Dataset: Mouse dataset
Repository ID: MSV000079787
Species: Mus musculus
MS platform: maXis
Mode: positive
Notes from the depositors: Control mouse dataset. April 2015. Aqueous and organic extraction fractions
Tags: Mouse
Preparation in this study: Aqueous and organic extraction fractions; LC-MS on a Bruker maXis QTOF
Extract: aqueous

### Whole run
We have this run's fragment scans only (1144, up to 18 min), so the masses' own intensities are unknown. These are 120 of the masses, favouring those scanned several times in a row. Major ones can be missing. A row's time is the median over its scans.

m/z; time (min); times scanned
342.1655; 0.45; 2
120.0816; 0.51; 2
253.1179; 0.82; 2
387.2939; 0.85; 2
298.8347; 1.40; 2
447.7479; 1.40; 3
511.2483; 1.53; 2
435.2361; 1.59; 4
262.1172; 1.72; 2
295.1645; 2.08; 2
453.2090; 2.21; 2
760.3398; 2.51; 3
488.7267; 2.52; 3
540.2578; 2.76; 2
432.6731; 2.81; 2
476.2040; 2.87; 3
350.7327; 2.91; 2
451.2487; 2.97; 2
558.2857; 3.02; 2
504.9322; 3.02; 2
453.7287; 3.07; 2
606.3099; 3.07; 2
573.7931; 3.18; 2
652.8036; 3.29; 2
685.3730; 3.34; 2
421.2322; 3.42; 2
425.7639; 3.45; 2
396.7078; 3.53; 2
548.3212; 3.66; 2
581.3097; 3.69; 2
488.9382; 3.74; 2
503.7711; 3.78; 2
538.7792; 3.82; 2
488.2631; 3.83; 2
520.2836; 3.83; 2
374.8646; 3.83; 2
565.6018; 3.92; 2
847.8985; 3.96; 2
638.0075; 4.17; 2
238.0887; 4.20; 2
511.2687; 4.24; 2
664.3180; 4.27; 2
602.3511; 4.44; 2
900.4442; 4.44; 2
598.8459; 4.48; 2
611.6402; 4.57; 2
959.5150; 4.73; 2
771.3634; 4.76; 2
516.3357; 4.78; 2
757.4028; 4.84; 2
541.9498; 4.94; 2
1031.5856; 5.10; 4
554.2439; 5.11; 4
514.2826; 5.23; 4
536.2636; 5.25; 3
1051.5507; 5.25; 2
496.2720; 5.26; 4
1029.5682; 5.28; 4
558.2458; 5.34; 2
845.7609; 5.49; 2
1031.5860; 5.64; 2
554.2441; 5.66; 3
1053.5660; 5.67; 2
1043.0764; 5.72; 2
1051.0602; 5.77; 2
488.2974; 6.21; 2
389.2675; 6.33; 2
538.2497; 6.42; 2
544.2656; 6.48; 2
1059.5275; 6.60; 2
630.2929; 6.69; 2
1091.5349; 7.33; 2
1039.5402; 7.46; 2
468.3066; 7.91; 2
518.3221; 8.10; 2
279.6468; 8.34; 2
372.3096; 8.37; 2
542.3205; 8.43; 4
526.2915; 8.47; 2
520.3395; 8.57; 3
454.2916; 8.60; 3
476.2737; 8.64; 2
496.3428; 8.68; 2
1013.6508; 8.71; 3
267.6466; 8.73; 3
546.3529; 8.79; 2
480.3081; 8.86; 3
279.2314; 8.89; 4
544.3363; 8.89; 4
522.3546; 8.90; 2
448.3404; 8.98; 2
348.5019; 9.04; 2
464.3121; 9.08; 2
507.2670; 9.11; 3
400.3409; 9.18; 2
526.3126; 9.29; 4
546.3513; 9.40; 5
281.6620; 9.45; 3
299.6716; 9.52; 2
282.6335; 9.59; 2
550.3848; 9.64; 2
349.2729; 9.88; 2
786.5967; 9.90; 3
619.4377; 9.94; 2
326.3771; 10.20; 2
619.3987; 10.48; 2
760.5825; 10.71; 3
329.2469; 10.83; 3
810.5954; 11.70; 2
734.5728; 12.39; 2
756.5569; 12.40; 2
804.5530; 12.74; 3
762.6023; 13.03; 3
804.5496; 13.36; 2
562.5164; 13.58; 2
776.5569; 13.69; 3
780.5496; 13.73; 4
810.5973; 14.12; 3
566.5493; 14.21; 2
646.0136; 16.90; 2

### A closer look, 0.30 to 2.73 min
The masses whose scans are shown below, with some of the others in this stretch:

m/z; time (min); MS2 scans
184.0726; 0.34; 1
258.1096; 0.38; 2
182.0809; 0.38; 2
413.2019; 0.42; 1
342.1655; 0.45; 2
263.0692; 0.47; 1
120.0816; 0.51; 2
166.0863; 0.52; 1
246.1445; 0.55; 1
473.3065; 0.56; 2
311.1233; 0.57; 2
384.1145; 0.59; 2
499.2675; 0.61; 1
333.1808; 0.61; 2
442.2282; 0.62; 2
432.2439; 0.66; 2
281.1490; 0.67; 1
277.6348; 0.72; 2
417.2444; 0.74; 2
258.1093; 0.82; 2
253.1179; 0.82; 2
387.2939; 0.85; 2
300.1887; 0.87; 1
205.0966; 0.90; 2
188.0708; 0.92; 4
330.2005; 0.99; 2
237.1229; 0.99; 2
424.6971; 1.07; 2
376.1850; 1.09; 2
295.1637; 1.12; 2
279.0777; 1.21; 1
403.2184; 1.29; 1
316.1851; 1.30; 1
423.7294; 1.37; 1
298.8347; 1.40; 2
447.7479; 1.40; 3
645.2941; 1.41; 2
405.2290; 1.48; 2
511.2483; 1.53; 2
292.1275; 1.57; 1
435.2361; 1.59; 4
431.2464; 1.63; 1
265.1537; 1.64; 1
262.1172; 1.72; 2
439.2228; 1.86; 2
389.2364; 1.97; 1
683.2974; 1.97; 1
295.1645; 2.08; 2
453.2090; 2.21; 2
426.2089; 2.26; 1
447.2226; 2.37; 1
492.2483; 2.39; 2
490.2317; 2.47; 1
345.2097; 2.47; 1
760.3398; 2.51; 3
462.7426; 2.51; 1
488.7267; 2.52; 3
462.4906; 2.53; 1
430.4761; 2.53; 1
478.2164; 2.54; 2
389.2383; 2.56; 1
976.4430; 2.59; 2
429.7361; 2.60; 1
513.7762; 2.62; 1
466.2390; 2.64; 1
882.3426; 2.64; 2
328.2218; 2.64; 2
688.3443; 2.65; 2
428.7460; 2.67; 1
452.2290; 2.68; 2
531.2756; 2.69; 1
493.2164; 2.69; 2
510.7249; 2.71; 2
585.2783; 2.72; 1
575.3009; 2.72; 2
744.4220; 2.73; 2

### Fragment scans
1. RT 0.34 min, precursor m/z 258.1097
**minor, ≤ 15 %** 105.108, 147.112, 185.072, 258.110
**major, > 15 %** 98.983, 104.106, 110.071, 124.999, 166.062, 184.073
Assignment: Composition C8H21NO6P+; not identified further. Likely class: Glycerophospholipids.
Peaks: 258.110 C8H21NO6P+ (precursor); 184.073 C5H15NO4P+ (C3H6O2 lost); 166.062 C5H13NO3P+ (C3H8O3 lost); 124.999 C2H6O4P+ (C6H15NO2 lost); 104.106 C5H14NO+ (C3H7O5P lost); 98.983 H4O4P+ (C8H17NO2 lost)

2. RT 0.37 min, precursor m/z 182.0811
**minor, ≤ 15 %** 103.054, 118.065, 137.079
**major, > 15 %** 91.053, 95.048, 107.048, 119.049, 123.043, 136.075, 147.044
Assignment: Level 2: Tyrosine | C9H11NO3 | [M+H]+ | NC(Cc1ccc(O)cc1)C(=O)O Isomers are not excluded. (Carboxylic acids and derivatives).
Peaks: 147.044 C9H7O2+ (H2O + NH3 lost); 136.075 C8H10NO+ tyrosine immonium; 123.043 C7H7O2+ (C2H5NO lost); 119.049 C8H7O+ (CH5NO2 lost); 118.065 C8H8N+ (CH2O2 + H2O lost); 107.048 C7H7O+ hydroxybenzyl; 103.054 C8H7+ (CH5NO3 lost); 95.048 C6H7O+ (*c1ccc(O)cc1); 91.053 C7H7+ benzyl/tropylium

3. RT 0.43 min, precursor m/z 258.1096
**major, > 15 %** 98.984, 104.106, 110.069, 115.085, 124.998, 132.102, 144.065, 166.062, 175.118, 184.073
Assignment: Tentative composition C8H21NO6P+.

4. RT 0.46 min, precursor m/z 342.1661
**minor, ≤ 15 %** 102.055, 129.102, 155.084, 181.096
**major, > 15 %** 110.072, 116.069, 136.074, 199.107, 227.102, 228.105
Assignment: Likely formula C15H23N3O6 ([M+H]+, ion C15H24N3O6+). This scan alone may not settle the call.
Peaks: 227.102 C10H15N2O4+ (C5H9NO2 lost); 199.107 C9H15N2O3+ (C6H9NO3 lost); 181.096 C9H13N2O2+ (C6H11NO4 lost); 155.084 C12H11+; 136.074 C8H10NO+; 116.069 C5H10NO2+; 110.072 C5H8N3+; 102.055 C4H8NO2+
Ranked candidates for C15H23N3O6 [M+H]+: 0.16 Pro-Glu-Pro, O=C(O)CCC(NC(=O)C1CCCN1)C(=O)N1CCCC1C(=O)O; 0.84 other

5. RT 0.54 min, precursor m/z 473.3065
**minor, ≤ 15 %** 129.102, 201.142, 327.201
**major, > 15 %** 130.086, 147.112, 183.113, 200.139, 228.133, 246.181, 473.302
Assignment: Likely formula C21H40N6O6 ([M+H]+, ion C21H41N6O6+). Likely class: Polypeptides.
Peaks: 473.302 C21H41N6O6+ (precursor); 327.201 C15H27N4O4+ (C6H14N2O2 lost); 246.181 C11H24N3O3+; 228.133 C10H18N3O3+; 200.139 C9H18N3O2+; 183.113 C9H15N2O2+; 147.112 C6H15N2O2+; 130.086 C6H12NO2+
Ranked candidates for C21H40N6O6 [M+H]+: 0.08 CC(C)CC(NC(=O)C(N)CC(N)=O)C(=O)NC(C(=O)NC(CCCCN)C(=O)O)C(C)C (in silico); 0.06 CCC(C)C(NC(=O)C(N)CC(N)=O)C(=O)NC(C(=O)NC(CCCCN)C(=O)O)C(C)C (in silico); 0.86 other

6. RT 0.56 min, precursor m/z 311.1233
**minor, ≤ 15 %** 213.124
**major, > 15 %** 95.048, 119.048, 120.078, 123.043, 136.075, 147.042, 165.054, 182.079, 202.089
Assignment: Tentative: Glutamyltyrosine (C14H18N2O6, [M+H]+), NC(CCC(=O)NC(Cc1ccc(O)cc1)C(=O)O)C(=O)O, or a close isomer. Could also be alpha-Glutamyl-Tyrosine (NC(CCC(=O)O)C(=O)NC(Cc1ccc(O)cc1)C(=O)O). (Carboxylic acids and derivatives).
Peaks: 165.054 C9H9O3+ (C5H10N2O3 lost); 147.042 C9H7O2+ (C5H12N2O4 lost); 136.075 C8H10NO+ (C6H9NO5 lost); 123.043 C7H7O2+ (C7H12N2O4 lost); 119.048 C8H7O+ (C6H12N2O5 lost); 95.048 C6H7O+

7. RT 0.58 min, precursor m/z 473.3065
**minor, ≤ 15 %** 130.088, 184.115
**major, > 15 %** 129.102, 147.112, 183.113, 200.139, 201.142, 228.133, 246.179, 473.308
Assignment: Likely formula C21H40N6O6 ([M+H]+, ion C21H41N6O6+). Likely class: Polypeptides.
Peaks: 473.308 C21H41N6O6+ (precursor); 228.133 C10H18N3O3+; 200.139 C9H18N3O2+; 183.113 C9H15N2O2+; 147.112 C6H15N2O2+
Ranked candidates for C21H40N6O6 [M+H]+: 0.08 CC(C)CC(NC(=O)C(N)CC(N)=O)C(=O)NC(C(=O)NC(CCCCN)C(=O)O)C(C)C (in silico); 0.06 CCC(C)C(NC(=O)C(N)CC(N)=O)C(=O)NC(C(=O)NC(CCCCN)C(=O)O)C(C)C (in silico); 0.86 other

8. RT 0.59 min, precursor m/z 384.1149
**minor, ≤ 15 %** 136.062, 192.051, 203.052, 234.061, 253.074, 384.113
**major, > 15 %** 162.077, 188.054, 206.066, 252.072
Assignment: Formula C14H17N5O8, ion [M+H]+. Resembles S-N6-succinyladenosine (c12ncnc(NC(CC(=O)O)C(=O)O)c1ncn2C1OC(CO)C(O)C1O) but not peak for peak; possibly an isomer. Compound class: Nucleosides, nucleotides, and analogues > Purine nucleosides.
Peaks: 384.113 C14H18N5O8+ (precursor); 252.072 C9H10N5O4+ (C5H8O4 lost); 136.062 C5H6N5+

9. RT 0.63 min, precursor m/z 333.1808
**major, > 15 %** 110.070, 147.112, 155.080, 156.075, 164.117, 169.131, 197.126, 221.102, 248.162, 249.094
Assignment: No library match. No confident formula. Fragments with one fitting formula: 147.112 C6H15N2O2+.

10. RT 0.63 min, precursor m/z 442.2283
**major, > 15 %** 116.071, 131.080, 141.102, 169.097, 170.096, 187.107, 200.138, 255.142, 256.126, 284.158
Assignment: Likely formula C19H31N5O7 ([M+H]+, ion C19H32N5O7+). Likely class: Polypeptides.
Peaks: 284.158 C13H22N3O4+ (C6H10N2O3 lost); 200.138 C9H18N3O2+; 187.107 C8H15N2O3+; 170.096 C12H12N+; 169.097 C8H13N2O2+; 141.102 C7H13N2O+; 131.080 C5H11N2O2+; 116.071 C5H10NO2+
Ranked candidates for C19H31N5O7 [M+H]+: 0.11 CC(N)C(=O)NC(CO)C(=O)N1CCCC1C(=O)NC(C)C(=O)N1CCCC1C(=O)O (in silico); 0.06 CC(NC(=O)C1CCCN1C(=O)C(C)NC(=O)C(N)CO)C(=O)N1CCCC1C(=O)O (in silico); 0.83 other

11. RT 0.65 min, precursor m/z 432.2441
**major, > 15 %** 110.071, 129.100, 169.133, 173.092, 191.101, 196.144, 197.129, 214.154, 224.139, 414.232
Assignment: Likely formula C18H33N5O7 ([M+H]+, ion C18H34N5O7+).
Peaks: 414.232 C18H32N5O6+ (H2O lost); 224.139 C11H18N3O2+; 214.154 C10H20N3O2+; 197.129 C10H17N2O2+; 196.144 C10H18N3O+; 191.101 C7H15N2O4+; 173.092 C7H13N2O3+; 169.133 C9H17N2O+; 110.071 C5H8N3+
Ranked candidates for C18H33N5O7 [M+H]+: 0.12 CC(C)CC(NC(=O)C(N)CCC(N)=O)C(=O)NC(C)C(=O)NC(C(=O)O)C(C)O (in silico); 0.06 CCC(C)C(NC(=O)C(N)CCC(N)=O)C(=O)NC(C)C(=O)NC(C(=O)O)C(C)O (in silico); 0.82 other

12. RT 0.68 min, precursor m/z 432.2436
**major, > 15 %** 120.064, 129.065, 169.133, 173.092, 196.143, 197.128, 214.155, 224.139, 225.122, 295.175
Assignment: Likely formula C18H33N5O7 ([M+H]+, ion C18H34N5O7+).
Peaks: 225.122 C11H17N2O3+; 224.139 C11H18N3O2+; 197.128 C10H17N2O2+; 196.143 C10H18N3O+; 173.092 C7H13N2O3+; 169.133 C9H17N2O+; 129.065 C5H9N2O2+
Ranked candidates for C18H33N5O7 [M+H]+: 0.12 CC(C)CC(NC(=O)C(N)CCC(N)=O)C(=O)NC(C)C(=O)NC(C(=O)O)C(C)O (in silico); 0.06 CCC(C)C(NC(=O)C(N)CCC(N)=O)C(=O)NC(C)C(=O)NC(C(=O)O)C(C)O (in silico); 0.82 other

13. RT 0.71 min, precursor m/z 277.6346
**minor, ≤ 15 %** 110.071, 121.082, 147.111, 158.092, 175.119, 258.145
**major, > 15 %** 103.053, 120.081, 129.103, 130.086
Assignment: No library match. No confident formula.

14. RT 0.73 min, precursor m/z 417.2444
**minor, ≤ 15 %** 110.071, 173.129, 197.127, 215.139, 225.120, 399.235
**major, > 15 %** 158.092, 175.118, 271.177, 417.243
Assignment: Tentative composition C17H33N6O6+.
Peaks: 417.243 C17H33N6O6+ (precursor); 399.235 C17H31N6O5+ (H2O lost); 215.139 C10H19N2O3+; 197.127 C10H17N2O2+; 175.118 C6H15N4O2+; 173.129 C8H17N2O2+; 158.092 C6H12N3O2+; 110.071 C5H8N3+
Ranked candidates for C17H32N6O6 [M+H]+: 0.34 glutamylisoleucylarginine, CCC(C)C(NC(=O)C(N)CCC(=O)O)C(=O)NC(CCCN=C(N)N)C(=O)O; 0.07 CC(C)CC(NC(=O)CCC(N)C(=O)O)C(=O)NC(CCCN=C(N)N)C(=O)O; 0.59 other

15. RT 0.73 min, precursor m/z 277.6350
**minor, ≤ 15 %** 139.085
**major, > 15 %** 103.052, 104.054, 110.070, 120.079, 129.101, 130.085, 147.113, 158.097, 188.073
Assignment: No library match. No confident formula.

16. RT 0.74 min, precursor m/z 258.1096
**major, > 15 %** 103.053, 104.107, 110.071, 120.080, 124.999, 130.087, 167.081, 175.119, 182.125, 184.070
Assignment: Tentative composition C8H21NO6P+.
Peaks: 130.087 C6H12NO2+; 124.999 C2H6O4P+ (C6H15NO2 lost); 104.107 C5H14NO+ (C3H7O5P lost); 103.053 C8H7+

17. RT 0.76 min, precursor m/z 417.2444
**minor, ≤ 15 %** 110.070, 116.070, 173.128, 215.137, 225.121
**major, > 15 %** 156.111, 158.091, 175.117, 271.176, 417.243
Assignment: Likely formula C17H32N6O6 ([M+H]+, ion C17H33N6O6+). Likely class: Polypeptides.
Peaks: 417.243 C17H33N6O6+ (precursor); 271.176 C12H23N4O3+ (C5H10N2O3 lost); 215.137 C10H19N2O3+; 175.117 C6H15N4O2+; 173.128 C8H17N2O2+; 116.070 C5H10NO2+; 110.070 C5H8N3+

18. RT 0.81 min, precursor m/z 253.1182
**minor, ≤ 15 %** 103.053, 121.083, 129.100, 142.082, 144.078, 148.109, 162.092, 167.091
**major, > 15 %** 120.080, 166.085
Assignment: Tentatively Ser-phe, NC(CO)C(=O)NC(Cc1ccccc1)C(=O)O or a related isomer (C12H16N2O4, [M+H]+). Likely class: Carboxylic acids and derivatives.
Peaks: 166.085 C9H12NO2+ (C3H5NO2 lost); 162.092 C10H12NO+ (C2H5NO3 lost); 103.053 C8H7+ (C4H10N2O4 lost)

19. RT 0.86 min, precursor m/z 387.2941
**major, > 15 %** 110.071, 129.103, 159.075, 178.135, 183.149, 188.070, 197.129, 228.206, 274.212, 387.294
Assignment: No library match. No confident formula.

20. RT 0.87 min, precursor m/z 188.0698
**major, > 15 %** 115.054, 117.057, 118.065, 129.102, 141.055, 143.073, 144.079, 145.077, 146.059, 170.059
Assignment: Composition C11H10NO2+; not identified further.
Peaks: 170.059 C11H8NO+ (H2O lost); 146.059 C9H8NO+ (C2H2O lost); 118.065 C8H8N+ (C3H2O2 lost); 115.054 C9H7+ (C2H3NO2 lost)

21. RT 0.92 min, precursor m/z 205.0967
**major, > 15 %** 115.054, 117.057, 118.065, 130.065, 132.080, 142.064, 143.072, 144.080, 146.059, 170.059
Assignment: Level 2: Tryptophan | C11H12N2O2 | [M+H]+ | [nH]1cc(CC(N)C(=O)O)c2ccccc12 Isomers are not excluded. Class: Organoheterocyclic compounds > Indoles and derivatives.
Peaks: 170.059 C11H8NO+ (H2O + NH3 lost); 146.059 C9H8NO+ (C2H5NO lost); 144.080 C10H10N+ (CH3NO2 lost); 142.064 C10H8N+ (CH5NO2 lost); 132.080 C9H10N+ (*Cc1c[nH]c2ccccc12); 130.065 C9H8N+ indolylmethyl (quinolinium); 118.065 C8H8N+ (*c1c[nH]c2ccccc12); 115.054 C9H7+ (C2H6N2O2 lost)

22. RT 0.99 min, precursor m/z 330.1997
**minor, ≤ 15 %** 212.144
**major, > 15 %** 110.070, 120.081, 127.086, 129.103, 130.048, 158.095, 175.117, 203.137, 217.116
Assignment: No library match. No confident formula.

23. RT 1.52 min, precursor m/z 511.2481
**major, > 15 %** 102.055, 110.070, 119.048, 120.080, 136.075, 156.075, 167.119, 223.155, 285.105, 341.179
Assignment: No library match. No confident formula. Fragments with one fitting formula: 102.055 C4H8NO2+.

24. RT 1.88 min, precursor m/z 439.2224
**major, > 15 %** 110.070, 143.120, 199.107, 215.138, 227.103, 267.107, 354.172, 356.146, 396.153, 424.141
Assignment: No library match. No confident formula.

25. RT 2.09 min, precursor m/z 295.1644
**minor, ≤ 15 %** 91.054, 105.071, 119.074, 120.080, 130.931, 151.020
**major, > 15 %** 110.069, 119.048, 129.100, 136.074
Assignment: Tentative composition C15H23N2O4+.
Peaks: 136.074 C8H10NO+ (C7H13NO3 lost); 119.048 C8H7O+ (C7H16N2O3 lost); 91.054 C7H7+

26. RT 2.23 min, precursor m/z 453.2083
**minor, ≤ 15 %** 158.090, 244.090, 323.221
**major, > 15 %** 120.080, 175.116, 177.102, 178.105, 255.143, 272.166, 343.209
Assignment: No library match. No confident formula.

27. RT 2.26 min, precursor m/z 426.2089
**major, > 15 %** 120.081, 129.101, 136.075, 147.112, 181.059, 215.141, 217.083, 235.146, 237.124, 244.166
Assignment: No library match. No confident formula.

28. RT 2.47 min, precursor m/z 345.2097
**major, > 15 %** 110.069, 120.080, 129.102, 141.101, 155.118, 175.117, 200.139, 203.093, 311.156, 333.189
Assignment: Tentative composition C15H29N4O5+. The call may need more than this one scan.
Peaks: 200.139 C9H18N3O2+ (C6H11NO3 lost); 175.117 C6H15N4O2+ (C9H14O3 lost); 155.118 C8H15N2O+ (C7H14N2O4 lost); 141.101 C7H13N2O+

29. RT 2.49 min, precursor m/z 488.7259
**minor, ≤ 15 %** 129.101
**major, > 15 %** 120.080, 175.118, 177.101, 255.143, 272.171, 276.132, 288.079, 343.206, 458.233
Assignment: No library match. No confident formula.

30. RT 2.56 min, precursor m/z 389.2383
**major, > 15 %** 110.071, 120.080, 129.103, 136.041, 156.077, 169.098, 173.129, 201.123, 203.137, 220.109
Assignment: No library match. No confident formula.

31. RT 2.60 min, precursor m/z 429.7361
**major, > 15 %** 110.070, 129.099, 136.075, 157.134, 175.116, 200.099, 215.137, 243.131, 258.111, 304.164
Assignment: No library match. No confident formula.

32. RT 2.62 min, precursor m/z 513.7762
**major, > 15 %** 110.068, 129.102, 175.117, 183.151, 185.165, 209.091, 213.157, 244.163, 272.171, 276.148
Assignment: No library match. No confident formula.

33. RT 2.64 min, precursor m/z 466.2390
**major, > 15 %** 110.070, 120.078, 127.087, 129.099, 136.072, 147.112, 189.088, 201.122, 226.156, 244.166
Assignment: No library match. No confident formula. Fragments with one fitting formula: 147.112 C6H15N2O2+, 127.087 C6H11N2O+.

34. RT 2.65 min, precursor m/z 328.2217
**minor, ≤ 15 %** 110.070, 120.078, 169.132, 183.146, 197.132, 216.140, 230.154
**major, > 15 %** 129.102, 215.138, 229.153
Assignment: Tentative composition C16H30N3O4+.
Peaks: 229.153 C11H21N2O3+ (C5H9NO lost); 215.138 C10H19N2O3+ (C6H11NO lost); 197.132 C15H17+; 169.132 C9H17N2O+ (C7H13NO3 lost); 110.070 C5H8N3+
Ranked candidates for C16H29N3O4 [M+H]+: 0.34 Diprotin B, CC(C)CC(NC(=O)C1CCCN1C(=O)C(N)C(C)C)C(=O)O; 0.05 CCC(C)C(NC(=O)C1CCCN1C(=O)C(N)C(C)C)C(=O)O; 0.61 other

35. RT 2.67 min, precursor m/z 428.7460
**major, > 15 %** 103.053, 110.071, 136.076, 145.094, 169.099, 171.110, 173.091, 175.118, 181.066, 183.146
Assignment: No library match. No confident formula.

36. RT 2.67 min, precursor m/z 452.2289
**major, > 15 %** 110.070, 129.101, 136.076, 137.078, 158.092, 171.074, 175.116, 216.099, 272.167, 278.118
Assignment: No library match. No confident formula. Precursor loses C6H12O6 to 272.167.

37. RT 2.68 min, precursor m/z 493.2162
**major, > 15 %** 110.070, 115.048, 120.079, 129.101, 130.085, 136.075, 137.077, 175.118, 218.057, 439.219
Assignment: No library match. No confident formula.

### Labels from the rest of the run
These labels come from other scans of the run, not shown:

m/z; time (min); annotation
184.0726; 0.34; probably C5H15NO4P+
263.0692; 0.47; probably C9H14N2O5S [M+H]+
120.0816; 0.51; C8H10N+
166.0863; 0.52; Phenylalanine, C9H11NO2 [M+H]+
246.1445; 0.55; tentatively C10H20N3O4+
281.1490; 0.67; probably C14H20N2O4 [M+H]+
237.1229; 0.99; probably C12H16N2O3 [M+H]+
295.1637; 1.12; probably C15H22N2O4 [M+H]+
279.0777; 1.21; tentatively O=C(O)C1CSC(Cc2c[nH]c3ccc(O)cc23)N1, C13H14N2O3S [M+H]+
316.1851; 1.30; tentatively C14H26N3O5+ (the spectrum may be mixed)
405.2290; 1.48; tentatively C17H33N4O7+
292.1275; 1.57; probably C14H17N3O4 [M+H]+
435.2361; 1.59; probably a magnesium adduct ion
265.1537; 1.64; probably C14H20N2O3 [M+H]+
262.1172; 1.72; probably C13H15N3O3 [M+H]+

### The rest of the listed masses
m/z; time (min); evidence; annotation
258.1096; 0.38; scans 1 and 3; C8H21NO6P+
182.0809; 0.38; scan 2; putatively Tyrosine, C9H11NO3 [M+H]+
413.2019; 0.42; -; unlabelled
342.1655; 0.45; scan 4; probably C15H23N3O6 [M+H]+
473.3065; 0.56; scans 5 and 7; probably C21H40N6O6 [M+H]+
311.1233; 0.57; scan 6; tentatively Glutamyltyrosine or an isomer, C14H18N2O6 [M+H]+
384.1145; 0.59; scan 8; tentatively S-N6-succinyladenosine or an isomer, C14H17N5O8 [M+H]+
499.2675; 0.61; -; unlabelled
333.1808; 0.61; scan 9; unlabelled
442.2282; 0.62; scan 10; probably C19H31N5O7 [M+H]+
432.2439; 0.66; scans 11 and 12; probably C18H33N5O7 [M+H]+
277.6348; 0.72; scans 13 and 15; unlabelled
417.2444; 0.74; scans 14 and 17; probably C17H32N6O6 [M+H]+
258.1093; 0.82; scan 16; tentatively C8H21NO6P+
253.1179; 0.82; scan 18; tentatively Ser-phe or an isomer, C12H16N2O4 [M+H]+
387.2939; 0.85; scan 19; unlabelled
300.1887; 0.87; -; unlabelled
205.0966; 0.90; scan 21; putatively Tryptophan, C11H12N2O2 [M+H]+
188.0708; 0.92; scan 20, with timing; probably [M+H-NH3]+ of the molecule that gives 205.0966 (putatively Tryptophan)
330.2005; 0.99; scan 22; unlabelled
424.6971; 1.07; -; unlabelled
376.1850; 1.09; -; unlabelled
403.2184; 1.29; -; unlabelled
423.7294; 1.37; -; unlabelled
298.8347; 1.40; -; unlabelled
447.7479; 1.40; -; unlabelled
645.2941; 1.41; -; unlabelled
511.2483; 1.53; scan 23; unlabelled
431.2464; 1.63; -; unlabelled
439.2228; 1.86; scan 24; unlabelled
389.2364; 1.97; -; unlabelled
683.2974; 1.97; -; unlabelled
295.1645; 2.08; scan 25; tentatively C15H23N2O4+
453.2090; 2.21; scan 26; unlabelled
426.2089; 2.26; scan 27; unlabelled
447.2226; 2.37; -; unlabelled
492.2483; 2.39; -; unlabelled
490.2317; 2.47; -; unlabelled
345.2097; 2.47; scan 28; tentatively C15H29N4O5+
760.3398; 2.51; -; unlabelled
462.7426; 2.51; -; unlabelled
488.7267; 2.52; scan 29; unlabelled
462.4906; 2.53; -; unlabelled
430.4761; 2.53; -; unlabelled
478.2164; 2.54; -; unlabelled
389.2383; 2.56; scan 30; unlabelled
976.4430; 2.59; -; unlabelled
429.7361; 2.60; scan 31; unlabelled
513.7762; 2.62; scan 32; unlabelled
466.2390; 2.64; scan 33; unlabelled
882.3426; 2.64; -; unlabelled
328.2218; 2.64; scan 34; tentatively C16H30N3O4+
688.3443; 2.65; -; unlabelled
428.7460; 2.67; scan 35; unlabelled
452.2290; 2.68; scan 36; unlabelled
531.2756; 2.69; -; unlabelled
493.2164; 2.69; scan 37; unlabelled
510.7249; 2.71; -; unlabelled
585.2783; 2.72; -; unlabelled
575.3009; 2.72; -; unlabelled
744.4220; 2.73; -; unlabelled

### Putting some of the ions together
- At 0.90 min, 2 masses probably come from one molecule, putatively Tryptophan (C11H12N2O2): 205.0966 [M+H]+ and 188.0708 [M+H-NH3]+.